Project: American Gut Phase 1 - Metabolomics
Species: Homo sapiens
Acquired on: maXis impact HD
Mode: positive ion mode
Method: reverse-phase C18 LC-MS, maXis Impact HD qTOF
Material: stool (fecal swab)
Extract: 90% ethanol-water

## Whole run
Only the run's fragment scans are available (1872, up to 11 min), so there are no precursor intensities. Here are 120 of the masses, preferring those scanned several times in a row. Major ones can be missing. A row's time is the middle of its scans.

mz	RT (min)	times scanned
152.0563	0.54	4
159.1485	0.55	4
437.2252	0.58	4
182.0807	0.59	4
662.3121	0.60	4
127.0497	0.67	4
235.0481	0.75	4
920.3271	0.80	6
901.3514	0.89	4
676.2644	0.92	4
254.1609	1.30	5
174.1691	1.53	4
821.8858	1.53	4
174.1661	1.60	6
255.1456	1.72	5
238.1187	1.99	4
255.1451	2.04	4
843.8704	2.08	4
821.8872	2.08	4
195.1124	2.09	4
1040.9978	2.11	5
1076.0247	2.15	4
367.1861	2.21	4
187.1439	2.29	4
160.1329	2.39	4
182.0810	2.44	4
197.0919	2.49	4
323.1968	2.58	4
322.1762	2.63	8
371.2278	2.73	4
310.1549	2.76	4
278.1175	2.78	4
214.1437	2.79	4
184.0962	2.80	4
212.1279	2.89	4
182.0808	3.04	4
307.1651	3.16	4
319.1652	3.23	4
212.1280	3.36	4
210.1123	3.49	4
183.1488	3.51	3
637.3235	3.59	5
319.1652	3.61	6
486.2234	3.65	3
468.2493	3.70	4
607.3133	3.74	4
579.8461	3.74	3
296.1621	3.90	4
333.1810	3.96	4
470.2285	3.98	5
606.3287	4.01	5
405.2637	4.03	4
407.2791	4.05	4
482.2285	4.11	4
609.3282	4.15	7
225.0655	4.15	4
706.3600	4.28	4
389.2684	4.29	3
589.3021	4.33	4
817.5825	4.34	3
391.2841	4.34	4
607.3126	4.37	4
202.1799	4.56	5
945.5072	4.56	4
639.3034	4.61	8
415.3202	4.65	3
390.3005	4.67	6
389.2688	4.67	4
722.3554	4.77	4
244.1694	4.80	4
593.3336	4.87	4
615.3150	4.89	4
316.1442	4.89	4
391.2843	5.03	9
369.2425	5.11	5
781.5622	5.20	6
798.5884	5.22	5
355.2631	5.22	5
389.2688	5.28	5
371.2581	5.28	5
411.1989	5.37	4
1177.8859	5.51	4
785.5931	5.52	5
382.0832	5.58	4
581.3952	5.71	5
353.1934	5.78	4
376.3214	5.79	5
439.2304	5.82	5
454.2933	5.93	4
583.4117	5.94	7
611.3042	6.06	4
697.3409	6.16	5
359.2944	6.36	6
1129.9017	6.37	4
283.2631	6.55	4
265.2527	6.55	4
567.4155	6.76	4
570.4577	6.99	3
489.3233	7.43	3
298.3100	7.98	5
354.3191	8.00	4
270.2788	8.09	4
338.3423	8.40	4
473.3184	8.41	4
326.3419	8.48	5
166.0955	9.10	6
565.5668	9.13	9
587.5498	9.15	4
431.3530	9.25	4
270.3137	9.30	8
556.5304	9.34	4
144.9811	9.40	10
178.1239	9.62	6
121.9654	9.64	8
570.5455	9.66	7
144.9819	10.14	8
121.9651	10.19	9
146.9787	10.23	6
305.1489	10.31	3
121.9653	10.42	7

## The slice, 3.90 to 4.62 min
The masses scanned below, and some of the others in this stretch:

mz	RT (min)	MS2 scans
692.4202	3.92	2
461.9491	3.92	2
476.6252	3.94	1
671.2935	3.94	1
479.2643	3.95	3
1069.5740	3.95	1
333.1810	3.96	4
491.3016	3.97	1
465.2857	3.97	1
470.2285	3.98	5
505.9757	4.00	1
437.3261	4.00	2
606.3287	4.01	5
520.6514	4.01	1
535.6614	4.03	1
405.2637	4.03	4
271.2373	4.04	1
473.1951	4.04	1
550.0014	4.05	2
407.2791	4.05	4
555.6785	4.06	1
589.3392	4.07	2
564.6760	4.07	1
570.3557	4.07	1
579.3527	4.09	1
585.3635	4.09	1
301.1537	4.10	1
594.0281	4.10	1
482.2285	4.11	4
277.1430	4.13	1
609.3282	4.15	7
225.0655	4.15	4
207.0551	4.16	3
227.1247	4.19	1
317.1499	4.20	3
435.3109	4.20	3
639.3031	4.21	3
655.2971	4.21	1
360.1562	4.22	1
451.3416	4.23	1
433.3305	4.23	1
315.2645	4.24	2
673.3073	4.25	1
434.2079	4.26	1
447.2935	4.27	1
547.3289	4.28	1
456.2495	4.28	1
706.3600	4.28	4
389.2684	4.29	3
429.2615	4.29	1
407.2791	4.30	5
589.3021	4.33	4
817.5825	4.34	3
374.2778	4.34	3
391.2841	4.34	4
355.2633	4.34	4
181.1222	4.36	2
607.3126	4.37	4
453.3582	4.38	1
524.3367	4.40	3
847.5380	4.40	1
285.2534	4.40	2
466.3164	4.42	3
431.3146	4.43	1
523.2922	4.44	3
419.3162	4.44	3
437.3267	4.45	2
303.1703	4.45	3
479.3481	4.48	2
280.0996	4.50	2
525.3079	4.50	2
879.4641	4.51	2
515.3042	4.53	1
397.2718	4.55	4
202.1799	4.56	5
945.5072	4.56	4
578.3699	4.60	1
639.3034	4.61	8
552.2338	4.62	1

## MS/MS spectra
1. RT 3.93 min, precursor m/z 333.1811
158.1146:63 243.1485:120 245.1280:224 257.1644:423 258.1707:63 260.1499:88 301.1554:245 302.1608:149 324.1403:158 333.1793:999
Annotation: C18H25N2O4+; most likely C18H24N2O4 as [M+H]+. No structure assigned. (p = 0.92).
Peak assignments:
243.1485 C15H19N2O+
245.1280 C14H17N2O2+
257.1644 C16H21N2O+
301.1554 C17H21N2O3+
302.1608 C17H22N2O3+•
333.1793 C18H25N2O4+ (precursor)

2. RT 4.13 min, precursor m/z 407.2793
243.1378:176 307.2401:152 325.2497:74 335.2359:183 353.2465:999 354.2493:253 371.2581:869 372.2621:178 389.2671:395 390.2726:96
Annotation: The ion is C24H39O5+. (p = 1.00).
Peak assignments:
307.2401 C23H31+
335.2359 C24H31O+
353.2465 C24H33O2+
371.2581 C24H35O3+
389.2671 C24H37O4+

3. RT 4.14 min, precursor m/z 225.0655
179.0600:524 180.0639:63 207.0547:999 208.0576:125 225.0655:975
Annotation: phenazine-1-carboxylic acid, O=C(O)c1cccc2nc3ccccc3nc12; C13H8N2O2, [M+H]+. No standard was run. (p = 0.95).
Possible structures for C13H8N2O2 [M+H]+ (probability):
phenazine-1-carboxylic acid, O=C(O)c1cccc2nc3ccccc3nc12, p=0.95
not listed, p=0.05
Peak assignments:
179.0600 C12H7N2+
207.0547 C13H7N2O+
225.0655 C13H9N2O2+ (precursor)

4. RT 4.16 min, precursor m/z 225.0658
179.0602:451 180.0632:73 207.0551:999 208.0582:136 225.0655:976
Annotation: phenazine-1-carboxylic acid, O=C(O)c1cccc2nc3ccccc3nc12; C13H8N2O2, [M+H]+. No standard was run. (p = 0.95).
Possible structures for C13H8N2O2 [M+H]+ (probability):
phenazine-1-carboxylic acid, O=C(O)c1cccc2nc3ccccc3nc12, p=0.95
not listed, p=0.05
Peak assignments:
179.0602 C12H7N2+
207.0551 C13H7N2O+
225.0655 C13H9N2O2+ (precursor)

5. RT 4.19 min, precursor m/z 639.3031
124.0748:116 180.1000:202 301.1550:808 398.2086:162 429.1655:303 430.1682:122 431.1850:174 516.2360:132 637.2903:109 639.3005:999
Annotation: Best formula C31H39FN8O6 as [M+H]+; not identified further.
Peak assignments:
124.0748 C7H10NO+
639.3005 C31H40FN8O6+ (precursor)

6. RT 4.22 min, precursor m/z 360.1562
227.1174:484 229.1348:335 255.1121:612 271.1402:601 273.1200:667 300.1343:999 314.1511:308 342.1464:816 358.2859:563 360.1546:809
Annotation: Neutral losses: CH2O2 to 314.1511, C2H4O2 to 300.1343. No formula scored well. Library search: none.

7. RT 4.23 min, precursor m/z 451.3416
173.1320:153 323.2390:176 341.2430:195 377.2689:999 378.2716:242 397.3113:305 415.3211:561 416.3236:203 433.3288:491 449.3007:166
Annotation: The ion is C27H47O5+. (p = 0.99).
Peak assignments:
173.1320 C13H17+
377.2689 C23H37O4+
415.3211 C27H43O3+
433.3288 C27H45O4+

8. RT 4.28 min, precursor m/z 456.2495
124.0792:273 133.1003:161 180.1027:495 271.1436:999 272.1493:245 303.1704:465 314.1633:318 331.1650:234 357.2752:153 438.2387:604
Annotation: Ion formula probably C25H34N3O5+. (p = 0.80).
Peak assignments:
133.1003 C10H13+
271.1436 C16H19N2O2+
303.1704 C17H23N2O3+
314.1633 C18H22N2O3+•
331.1650 C18H23N2O4+
438.2387 C25H32N3O4+

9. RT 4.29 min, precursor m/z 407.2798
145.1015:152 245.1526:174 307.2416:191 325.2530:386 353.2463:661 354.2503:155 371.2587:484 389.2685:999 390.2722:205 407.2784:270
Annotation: C24H38O5, [M+H]+: 3-alpha-7-beta-12-keto or an isomer (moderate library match). CC(CCC(=O)O)C1CCC2C3C(O)CC4CC(O)CCC4(C)C3CC(=O)C12C.
Peak assignments:
145.1015 C11H13+
245.1526 C16H21O2+
307.2416 C23H31+
325.2530 C23H33O+
353.2463 C24H33O2+
371.2587 C24H35O3+
389.2685 C24H37O4+
407.2784 C24H39O5+ (precursor)

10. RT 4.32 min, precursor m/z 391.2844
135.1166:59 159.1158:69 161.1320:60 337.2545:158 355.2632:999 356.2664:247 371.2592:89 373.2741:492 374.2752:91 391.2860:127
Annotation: The ion is C24H39O4+. (p = 1.00). Class: Steroids and steroid derivatives.
Peak assignments:
135.1166 C10H15+
159.1158 C12H15+
161.1320 C12H17+
355.2632 C24H35O2+
373.2741 C24H37O3+
391.2860 C24H39O4+ (precursor)

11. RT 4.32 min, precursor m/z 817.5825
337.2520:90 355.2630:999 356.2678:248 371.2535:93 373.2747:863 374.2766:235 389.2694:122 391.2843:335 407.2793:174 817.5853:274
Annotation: The ion is C48H81O10+. (p = 1.00).
Peak assignments:
337.2520 C24H33O+
355.2630 C24H35O2+
373.2747 C24H37O3+
389.2694 C24H37O4+
391.2843 C24H39O4+
407.2793 C24H39O5+
817.5853 C48H81O10+ (precursor)

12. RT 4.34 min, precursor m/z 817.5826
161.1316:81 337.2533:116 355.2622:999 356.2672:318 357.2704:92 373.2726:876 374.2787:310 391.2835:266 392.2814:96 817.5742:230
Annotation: The ion is C48H81O10+. (p = 1.00).
Peak assignments:
161.1316 C12H17+
337.2533 C24H33O+
355.2622 C24H35O2+
373.2726 C24H37O3+
391.2835 C24H39O4+
817.5742 C48H81O10+ (precursor)

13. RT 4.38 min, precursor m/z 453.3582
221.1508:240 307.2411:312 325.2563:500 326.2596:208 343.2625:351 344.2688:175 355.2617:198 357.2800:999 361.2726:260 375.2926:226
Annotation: No formula scored well. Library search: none.

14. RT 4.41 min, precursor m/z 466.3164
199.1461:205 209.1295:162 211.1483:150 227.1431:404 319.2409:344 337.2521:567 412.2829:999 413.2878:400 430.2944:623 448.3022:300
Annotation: [M+H]+ of C26H43NO6. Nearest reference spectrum glycocholic acid, CC(CCC(=O)NCC(=O)O)C1CCC2C3C(O)CC4CC(O)CCC4(C)C3CC(O)C12C; the fit is partial, so an isomer is as likely.
Peak assignments:
211.1483 C16H19+
227.1431 C16H19O+
319.2409 C24H31+
337.2521 C24H33O+
412.2829 C26H38NO3+
430.2944 C26H40NO4+

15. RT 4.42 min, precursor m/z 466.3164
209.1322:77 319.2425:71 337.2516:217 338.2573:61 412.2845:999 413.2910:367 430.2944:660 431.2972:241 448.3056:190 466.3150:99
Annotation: Putatively glycocholic acid (C26H43NO6, [M+H]+): CC(CCC(=O)NCC(=O)O)C1CCC2C3C(O)CC4CC(O)CCC4(C)C3CC(O)C12C.
Peak assignments:
209.1322 C16H17+
319.2425 C24H31+
337.2516 C24H33O+
412.2845 C26H38NO3+
413.2910 C26H39NO3+•
430.2944 C26H40NO4+
448.3056 C26H42NO5+
466.3150 C26H44NO6+ (precursor)

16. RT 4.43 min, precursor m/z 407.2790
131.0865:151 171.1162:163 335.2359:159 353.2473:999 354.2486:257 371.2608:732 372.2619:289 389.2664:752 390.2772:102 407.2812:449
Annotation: Likely 3-alpha-7-beta-12-keto, CC(CCC(=O)O)C1CCC2C3C(O)CC4CC(O)CCC4(C)C3CC(=O)C12C or a close isomer (C24H38O5, [M+H]+). This scan alone may not settle the call. (p = 0.75).
Possible structures for C24H38O5 [M+H]+ (probability):
3-alpha-7-beta-12-keto, CC(CCC(=O)O)C1CCC2C3C(O)CC4CC(O)CCC4(C)C3CC(=O)C12C, p=0.39
3alpha,12beta-Dihydroxy-11-oxo-5beta-cholan-24-oic Acid, CC(CCC(=O)O)C1CCC2C3CCC4CC(O)CCC4(C)C3C(=O)C(O)C12C, p=0.03
not listed, p=0.58
Peak assignments:
171.1162 C13H15+
335.2359 C24H31O+
353.2473 C24H33O2+
389.2664 C24H37O4+
390.2772 C24H38O4+•

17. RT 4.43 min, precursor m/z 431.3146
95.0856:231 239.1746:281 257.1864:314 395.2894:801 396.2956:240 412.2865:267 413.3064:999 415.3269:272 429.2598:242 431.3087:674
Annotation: Low-mass fragments fit 95.0856 C7H11+. No formula scored well. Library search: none.

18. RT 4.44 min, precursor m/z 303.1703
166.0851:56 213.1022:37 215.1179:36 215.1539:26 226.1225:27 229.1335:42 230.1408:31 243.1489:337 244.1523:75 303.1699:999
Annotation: Tentatively CCC1=C(C)C(=O)NC1=Cc1[nH]c(C)c(CCC(=O)O)c1C or a related isomer (C17H22N2O3, [M+H]+). (p = 0.51).
Possible structures for C17H22N2O3 [M+H]+ (probability):
CCC1=C(C)C(=O)NC1=Cc1[nH]c(C)c(CCC(=O)O)c1C, p=0.10
CCC1=C(CC)C(=Cc2[nH]cc(CCC(=O)O)c2C)NC1=O, p=0.04
CCC1=C(C)C(=O)NC1=Cc1cc(C)c(CCCC(=O)O)[nH]1, p=0.03
not listed, p=0.83
Peak assignments:
166.0851 C9H12NO2+
213.1022 C13H13N2O+
215.1179 C13H15N2O+
215.1539 C14H19N2+
226.1225 C15H16NO+
229.1335 C14H17N2O+
243.1489 C15H19N2O+
303.1699 C17H23N2O3+ (precursor)

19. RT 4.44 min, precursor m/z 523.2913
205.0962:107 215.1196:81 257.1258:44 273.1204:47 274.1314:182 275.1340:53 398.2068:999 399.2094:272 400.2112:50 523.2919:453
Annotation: Ion formula probably C23H48NaO9S+. This spectrum alone may not be enough to confirm it. Much of the strong signal is not assigned to this ion.

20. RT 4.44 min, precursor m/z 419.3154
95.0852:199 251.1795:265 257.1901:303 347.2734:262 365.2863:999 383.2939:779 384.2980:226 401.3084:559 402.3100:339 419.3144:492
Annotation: The ion is C26H43O4+.

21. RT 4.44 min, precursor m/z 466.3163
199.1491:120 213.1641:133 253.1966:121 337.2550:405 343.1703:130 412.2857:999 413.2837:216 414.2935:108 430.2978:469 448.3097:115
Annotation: The ion is C26H44NO6+. This scan alone may not settle the call.

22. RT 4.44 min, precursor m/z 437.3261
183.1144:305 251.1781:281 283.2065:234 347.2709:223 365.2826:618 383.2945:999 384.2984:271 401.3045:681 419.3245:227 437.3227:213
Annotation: C26H45O5+; most likely C26H44O5 as [M+H]+. No structure assigned. (p = 0.74). Class: Steroids and steroid derivatives.
Possible structures for C26H44O5 [M+H]+ (probability):
CCC1C(O)C2C3CCC(C(C)CCC(=O)O)C3(C)CC(O)C2C2(C)CCC(O)CC12, p=0.14
CCC1C(O)C2C(CC(O)C3(C)C(C(C)CCC(=O)O)CCC23)C2(C)CCC(O)CC12, p=0.08
CC(CC(C)C1CCC2C3C(O)C(C)C4CC(O)CCC4(C)C3CC(O)C12C)C(=O)O, p=0.08
CC(CCCCC(=O)O)C1CCC2C3C(O)C(O)C4CC(O)CCC4(C)C3CCC12C, p=0.07
CC(CC(O)C1CCO1)C1CCC2C3C(O)CC4CC(O)CCC4(C)C3CC(O)C12C, p=0.05
not listed, p=0.58
Peak assignments:
347.2709 C26H35+
365.2826 C26H37O+
383.2945 C26H39O2+
401.3045 C26H41O3+
437.3227 C26H45O5+ (precursor)

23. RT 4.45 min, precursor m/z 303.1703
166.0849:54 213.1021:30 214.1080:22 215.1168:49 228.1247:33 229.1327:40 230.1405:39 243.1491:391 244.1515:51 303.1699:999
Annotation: The ion is C17H23N2O3+. (p = 1.00).
Peak assignments:
166.0849 C9H12NO2+
213.1021 C13H13N2O+
215.1168 C13H15N2O+
229.1327 C14H17N2O+
243.1491 C15H19N2O+
303.1699 C17H23N2O3+ (precursor)

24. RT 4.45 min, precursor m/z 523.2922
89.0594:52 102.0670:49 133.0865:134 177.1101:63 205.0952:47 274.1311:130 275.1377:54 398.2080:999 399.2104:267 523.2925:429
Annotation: Ion formula probably C23H48NaO9S+. This spectrum alone may not be enough to confirm it. Much of the strong signal is not assigned to this ion.

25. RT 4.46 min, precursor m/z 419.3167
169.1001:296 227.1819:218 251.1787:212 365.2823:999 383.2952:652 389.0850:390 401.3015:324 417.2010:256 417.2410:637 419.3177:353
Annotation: Elutes with scan 22, and together they fit one molecule, C26H44O5, as [M+H]+ there and [M+H-H2O]+ here. So this ion is probably C26H43O4+.

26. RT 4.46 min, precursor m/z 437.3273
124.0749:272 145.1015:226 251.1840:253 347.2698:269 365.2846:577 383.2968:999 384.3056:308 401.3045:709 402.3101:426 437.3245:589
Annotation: The ion is C26H45O5+. This scan alone may not settle the call.

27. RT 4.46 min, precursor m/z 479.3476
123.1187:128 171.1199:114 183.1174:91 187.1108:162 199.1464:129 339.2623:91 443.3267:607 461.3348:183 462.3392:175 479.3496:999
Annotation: The ion is C27H47N2O5+.

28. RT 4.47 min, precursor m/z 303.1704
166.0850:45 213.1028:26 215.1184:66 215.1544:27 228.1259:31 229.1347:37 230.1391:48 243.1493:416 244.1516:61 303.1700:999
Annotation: Tentatively CCC1=C(C)C(=O)NC1=Cc1[nH]c(C)c(CCC(=O)O)c1C or a related isomer (C17H22N2O3, [M+H]+). (p = 0.51). Class: Tetrapyrroles and derivatives.
Possible structures for C17H22N2O3 [M+H]+ (probability):
CCC1=C(C)C(=O)NC1=Cc1[nH]c(C)c(CCC(=O)O)c1C, p=0.20
CCC1=C(CC)C(=Cc2[nH]cc(CCC(=O)O)c2C)NC1=O, p=0.04
CCC1=C(C)C(=O)NC1=Cc1cc(C)c(CCCC(=O)O)[nH]1, p=0.03
not listed, p=0.73
Peak assignments:
166.0850 C9H12NO2+
213.1028 C13H13N2O+
215.1184 C13H15N2O+
215.1544 C14H19N2+
243.1493 C15H19N2O+
303.1700 C17H23N2O3+ (precursor)

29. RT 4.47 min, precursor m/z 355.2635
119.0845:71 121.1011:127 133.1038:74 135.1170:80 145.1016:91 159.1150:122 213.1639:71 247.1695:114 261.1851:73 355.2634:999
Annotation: The ion is C24H35O2+. Possibly formed in the source. (p = 0.99).
Peak assignments:
119.0845 C9H11+
121.1011 C9H13+
135.1170 C10H15+
145.1016 C11H13+
213.1639 C16H21+
247.1695 C16H23O2+
261.1851 C17H25O2+
355.2634 C24H35O2+ (precursor)

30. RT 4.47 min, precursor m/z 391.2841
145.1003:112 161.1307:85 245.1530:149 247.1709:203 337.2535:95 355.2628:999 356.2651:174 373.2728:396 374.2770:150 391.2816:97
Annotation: The ion is C24H39O4+. This scan alone may not settle the call. (p = 0.96).
Peak assignments:
145.1003 C11H13+
245.1530 C16H21O2+
337.2535 C24H33O+
355.2628 C24H35O2+
373.2728 C24H37O3+
391.2816 C24H39O4+ (precursor)

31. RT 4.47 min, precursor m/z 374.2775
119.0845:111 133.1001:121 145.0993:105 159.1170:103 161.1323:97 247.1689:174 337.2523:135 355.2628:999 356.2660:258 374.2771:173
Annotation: Low-mass fragments fit 161.1323 C12H17+, 159.1170 C12H15+, 133.1001 C10H13+, 119.0845 C9H11+. No formula scored well. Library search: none.

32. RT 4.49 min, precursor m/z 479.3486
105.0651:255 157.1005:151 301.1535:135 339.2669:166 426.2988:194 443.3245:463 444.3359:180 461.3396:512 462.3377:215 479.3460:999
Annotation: Ion formula probably C27H47N2O5+.

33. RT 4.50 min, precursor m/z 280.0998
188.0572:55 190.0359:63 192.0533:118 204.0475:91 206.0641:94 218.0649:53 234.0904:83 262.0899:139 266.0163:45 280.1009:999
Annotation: Ion formula probably C14H18NO3S+.

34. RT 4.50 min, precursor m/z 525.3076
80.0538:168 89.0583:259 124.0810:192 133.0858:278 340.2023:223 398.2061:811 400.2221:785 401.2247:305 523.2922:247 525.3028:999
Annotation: Low-mass fragments fit 133.0858 C6H13O3+. No formula scored well. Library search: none.

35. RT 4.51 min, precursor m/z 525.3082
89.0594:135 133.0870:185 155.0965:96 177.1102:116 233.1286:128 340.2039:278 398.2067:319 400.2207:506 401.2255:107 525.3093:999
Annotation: Low-mass fragments fit 89.0594 C4H9O2+. No formula scored well. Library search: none.

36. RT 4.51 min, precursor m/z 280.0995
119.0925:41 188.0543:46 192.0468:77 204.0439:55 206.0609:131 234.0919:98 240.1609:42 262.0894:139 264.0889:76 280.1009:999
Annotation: Ion formula probably C14H18NO3S+.

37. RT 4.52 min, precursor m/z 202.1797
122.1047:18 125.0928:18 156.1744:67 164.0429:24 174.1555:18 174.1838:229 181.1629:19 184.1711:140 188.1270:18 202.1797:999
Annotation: The ion is C11H24NO2+. This scan alone may not settle the call.

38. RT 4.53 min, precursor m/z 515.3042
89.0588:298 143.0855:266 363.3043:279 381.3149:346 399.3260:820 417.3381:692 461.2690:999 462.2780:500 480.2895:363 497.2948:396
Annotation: The ion is C27H47O7S+.

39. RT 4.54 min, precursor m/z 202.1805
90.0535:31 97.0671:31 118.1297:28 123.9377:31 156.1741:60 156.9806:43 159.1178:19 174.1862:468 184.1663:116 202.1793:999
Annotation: The ion is C11H24NO2+. This scan alone may not settle the call.

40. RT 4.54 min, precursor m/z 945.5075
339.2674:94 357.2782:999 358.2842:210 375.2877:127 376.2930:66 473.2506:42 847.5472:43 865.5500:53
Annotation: The ion is C48H81O14S2+. (p = 0.99).
Possible structures for C24H40O7S [2M+H]+ (probability):
Ursodeoxycholic acid 3-sulfate, CC(CCC(=O)O)C1CCC2C3C(O)CC4CC(OS(=O)(=O)O)CCC4(C)C3CCC12C, p=0.13
CC(CCC(=O)O)C1CCC2C3CCC4CC(OS(=O)(=O)O)CCC4(C)C3CC(O)C12C, p=0.12
deoxycholic acid 12-sulfate, CC(CCC(=O)O)C1CCC2C3CCC4CC(O)CCC4(C)C3CC(OS(=O)(=O)O)C12C, p=0.06
Chenodeoxycholic acid sulfate, CC(CCC(=O)O)C1CCC2C3C(OS(=O)(=O)O)CC4CC(O)CCC4(C)C3CCC12C, p=0.04
not listed, p=0.65
Peak assignments:
339.2674 C24H35O+
357.2782 C24H37O2+
375.2877 C24H39O3+
865.5500 C48H81O11S+

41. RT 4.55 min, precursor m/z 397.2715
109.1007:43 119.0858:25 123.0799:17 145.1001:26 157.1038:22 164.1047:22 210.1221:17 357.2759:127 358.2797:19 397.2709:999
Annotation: Ion formula probably C24H38NaO3+. (p = 0.59).
Peak assignments:
109.1007 C8H13+
119.0858 C9H11+
123.0799 C8H11O+
145.1001 C11H13+
397.2709 C24H38NaO3+ (precursor)

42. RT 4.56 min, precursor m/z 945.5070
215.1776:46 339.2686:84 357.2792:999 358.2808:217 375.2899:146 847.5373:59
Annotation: The ion is C48H81O14S2+. (p = 0.99).
Possible structures for C24H40O7S [2M+H]+ (probability):
Ursodeoxycholic acid 3-sulfate, CC(CCC(=O)O)C1CCC2C3C(O)CC4CC(OS(=O)(=O)O)CCC4(C)C3CCC12C, p=0.13
CC(CCC(=O)O)C1CCC2C3CCC4CC(OS(=O)(=O)O)CCC4(C)C3CC(O)C12C, p=0.12
deoxycholic acid 12-sulfate, CC(CCC(=O)O)C1CCC2C3CCC4CC(O)CCC4(C)C3CC(OS(=O)(=O)O)C12C, p=0.06
Chenodeoxycholic acid sulfate, CC(CCC(=O)O)C1CCC2C3C(OS(=O)(=O)O)CC4CC(O)CCC4(C)C3CCC12C, p=0.04
not listed, p=0.65
Peak assignments:
339.2686 C24H35O+
357.2792 C24H37O2+
375.2899 C24H39O3+
847.5373 C48H79O10S+

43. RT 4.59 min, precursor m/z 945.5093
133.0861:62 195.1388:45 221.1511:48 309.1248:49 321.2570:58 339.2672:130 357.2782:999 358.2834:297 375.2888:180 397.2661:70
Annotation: The ion is C48H81O14S2+. (p = 0.99). Class: Steroids and steroid derivatives.
Possible structures for C24H40O7S [2M+H]+ (probability):
Ursodeoxycholic acid 3-sulfate, CC(CCC(=O)O)C1CCC2C3C(O)CC4CC(OS(=O)(=O)O)CCC4(C)C3CCC12C, p=0.13
CC(CCC(=O)O)C1CCC2C3CCC4CC(OS(=O)(=O)O)CCC4(C)C3CC(O)C12C, p=0.12
deoxycholic acid 12-sulfate, CC(CCC(=O)O)C1CCC2C3CCC4CC(O)CCC4(C)C3CC(OS(=O)(=O)O)C12C, p=0.06
Chenodeoxycholic acid sulfate, CC(CCC(=O)O)C1CCC2C3C(OS(=O)(=O)O)CC4CC(O)CCC4(C)C3CCC12C, p=0.04
not listed, p=0.65
Peak assignments:
321.2570 C24H33+
339.2672 C24H35O+
357.2782 C24H37O2+
375.2888 C24H39O3+

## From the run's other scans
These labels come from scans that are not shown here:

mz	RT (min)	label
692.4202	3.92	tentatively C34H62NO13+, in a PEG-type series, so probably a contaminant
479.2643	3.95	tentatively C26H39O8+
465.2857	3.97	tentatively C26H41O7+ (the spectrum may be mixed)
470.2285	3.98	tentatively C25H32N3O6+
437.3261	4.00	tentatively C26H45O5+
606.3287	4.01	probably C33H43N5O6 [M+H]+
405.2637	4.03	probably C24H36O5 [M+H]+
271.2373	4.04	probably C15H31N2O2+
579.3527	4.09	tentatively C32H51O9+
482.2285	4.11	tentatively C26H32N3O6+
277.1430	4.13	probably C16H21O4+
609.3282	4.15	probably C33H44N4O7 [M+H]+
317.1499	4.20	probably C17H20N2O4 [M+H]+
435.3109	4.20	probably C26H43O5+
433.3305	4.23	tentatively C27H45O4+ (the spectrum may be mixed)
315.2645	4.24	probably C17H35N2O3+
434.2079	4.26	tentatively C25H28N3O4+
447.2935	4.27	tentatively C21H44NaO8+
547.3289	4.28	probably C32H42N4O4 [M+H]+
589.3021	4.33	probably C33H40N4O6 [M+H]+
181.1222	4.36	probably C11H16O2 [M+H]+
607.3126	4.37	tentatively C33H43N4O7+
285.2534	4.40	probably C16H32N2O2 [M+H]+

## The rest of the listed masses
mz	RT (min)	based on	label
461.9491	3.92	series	likely a PEG-type polymer or detergent, one of a series 44.026 Da apart in neutral mass
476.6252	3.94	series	likely a PEG-type polymer or detergent, one of a series 44.026 Da apart in neutral mass
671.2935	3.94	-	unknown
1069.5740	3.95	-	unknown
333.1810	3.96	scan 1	probably C18H24N2O4 [M+H]+
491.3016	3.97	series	likely a PEG-type polymer or detergent, one of a series 44.026 Da apart in neutral mass
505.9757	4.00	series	likely a PEG-type polymer or detergent, one of a series 44.026 Da apart in neutral mass
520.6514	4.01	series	likely a PEG-type polymer or detergent, one of a series 44.026 Da apart in neutral mass
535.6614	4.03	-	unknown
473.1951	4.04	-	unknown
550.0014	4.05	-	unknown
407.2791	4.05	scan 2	C24H39O5+
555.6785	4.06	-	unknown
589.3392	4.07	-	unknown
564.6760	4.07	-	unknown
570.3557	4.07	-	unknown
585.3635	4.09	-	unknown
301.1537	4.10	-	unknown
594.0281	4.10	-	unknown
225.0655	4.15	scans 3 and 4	phenazine-1-carboxylic acid, C13H8N2O2 [M+H]+
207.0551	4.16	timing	probably [M+H-H2O]+ of the molecule that gives 225.0655 (phenazine-1-carboxylic acid)
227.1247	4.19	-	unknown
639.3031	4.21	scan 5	probably C31H39FN8O6 [M+H]+
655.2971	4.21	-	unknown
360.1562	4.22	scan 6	unknown
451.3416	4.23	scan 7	C27H47O5+
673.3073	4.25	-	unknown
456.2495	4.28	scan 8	tentatively C25H34N3O5+
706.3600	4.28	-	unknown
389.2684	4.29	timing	probably [M+H-H2O]+ of the molecule that gives 407.2791 (likely 3-alpha-7-beta-12-keto or an isomer)
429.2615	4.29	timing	probably [M+Na]+ of the molecule that gives 407.2791 (likely 3-alpha-7-beta-12-keto or an isomer)
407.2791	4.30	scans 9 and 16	likely 3-alpha-7-beta-12-keto or an isomer, C24H38O5 [M+H]+
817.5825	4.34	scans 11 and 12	C48H81O10+
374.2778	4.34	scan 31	unknown
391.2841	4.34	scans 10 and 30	C24H39O4+
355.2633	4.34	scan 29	C24H35O2+
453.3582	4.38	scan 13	unknown
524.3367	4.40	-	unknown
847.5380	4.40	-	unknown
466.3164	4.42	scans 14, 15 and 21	putatively glycocholic acid, C26H43NO6 [M+H]+
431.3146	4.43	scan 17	unknown
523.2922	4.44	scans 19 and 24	tentatively C23H48NaO9S+ (the spectrum may be mixed)
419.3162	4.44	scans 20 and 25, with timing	probably [M+H-H2O]+ of the molecule that gives 437.3267 (C26H44O5)
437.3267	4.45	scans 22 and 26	probably C26H44O5 [M+H]+
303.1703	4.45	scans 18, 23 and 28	tentatively CCC1=C(C)C(=O)NC1=Cc1[nH]c(C)c(CCC(=O)O)c1C or an isomer, C17H22N2O3 [M+H]+
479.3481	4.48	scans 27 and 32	probably C27H47N2O5+
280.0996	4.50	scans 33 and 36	tentatively C14H18NO3S+
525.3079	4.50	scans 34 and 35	unknown
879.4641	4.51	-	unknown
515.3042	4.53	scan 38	probably C27H47O7S+
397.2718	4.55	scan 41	tentatively C24H38NaO3+
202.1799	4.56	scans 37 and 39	probably C11H24NO2+
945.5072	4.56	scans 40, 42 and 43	C48H81O14S2+
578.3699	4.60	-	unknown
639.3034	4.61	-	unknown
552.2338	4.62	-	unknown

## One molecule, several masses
- At 4.15 min, 2 masses probably come from one molecule, phenazine-1-carboxylic acid (C13H8N2O2): 225.0655 [M+H]+ and 207.0551 [M+H-H2O]+.
- At 4.30 min, 3 masses probably come from one molecule, likely 3-alpha-7-beta-12-keto or an isomer (C24H38O5): 407.2791 [M+H]+, 429.2615 [M+Na]+ and 389.2684 [M+H-H2O]+.
- At 4.45 min, 2 masses probably come from one molecule, C26H44O5: 437.3267 [M+H]+ and 419.3162 [M+H-H2O]+.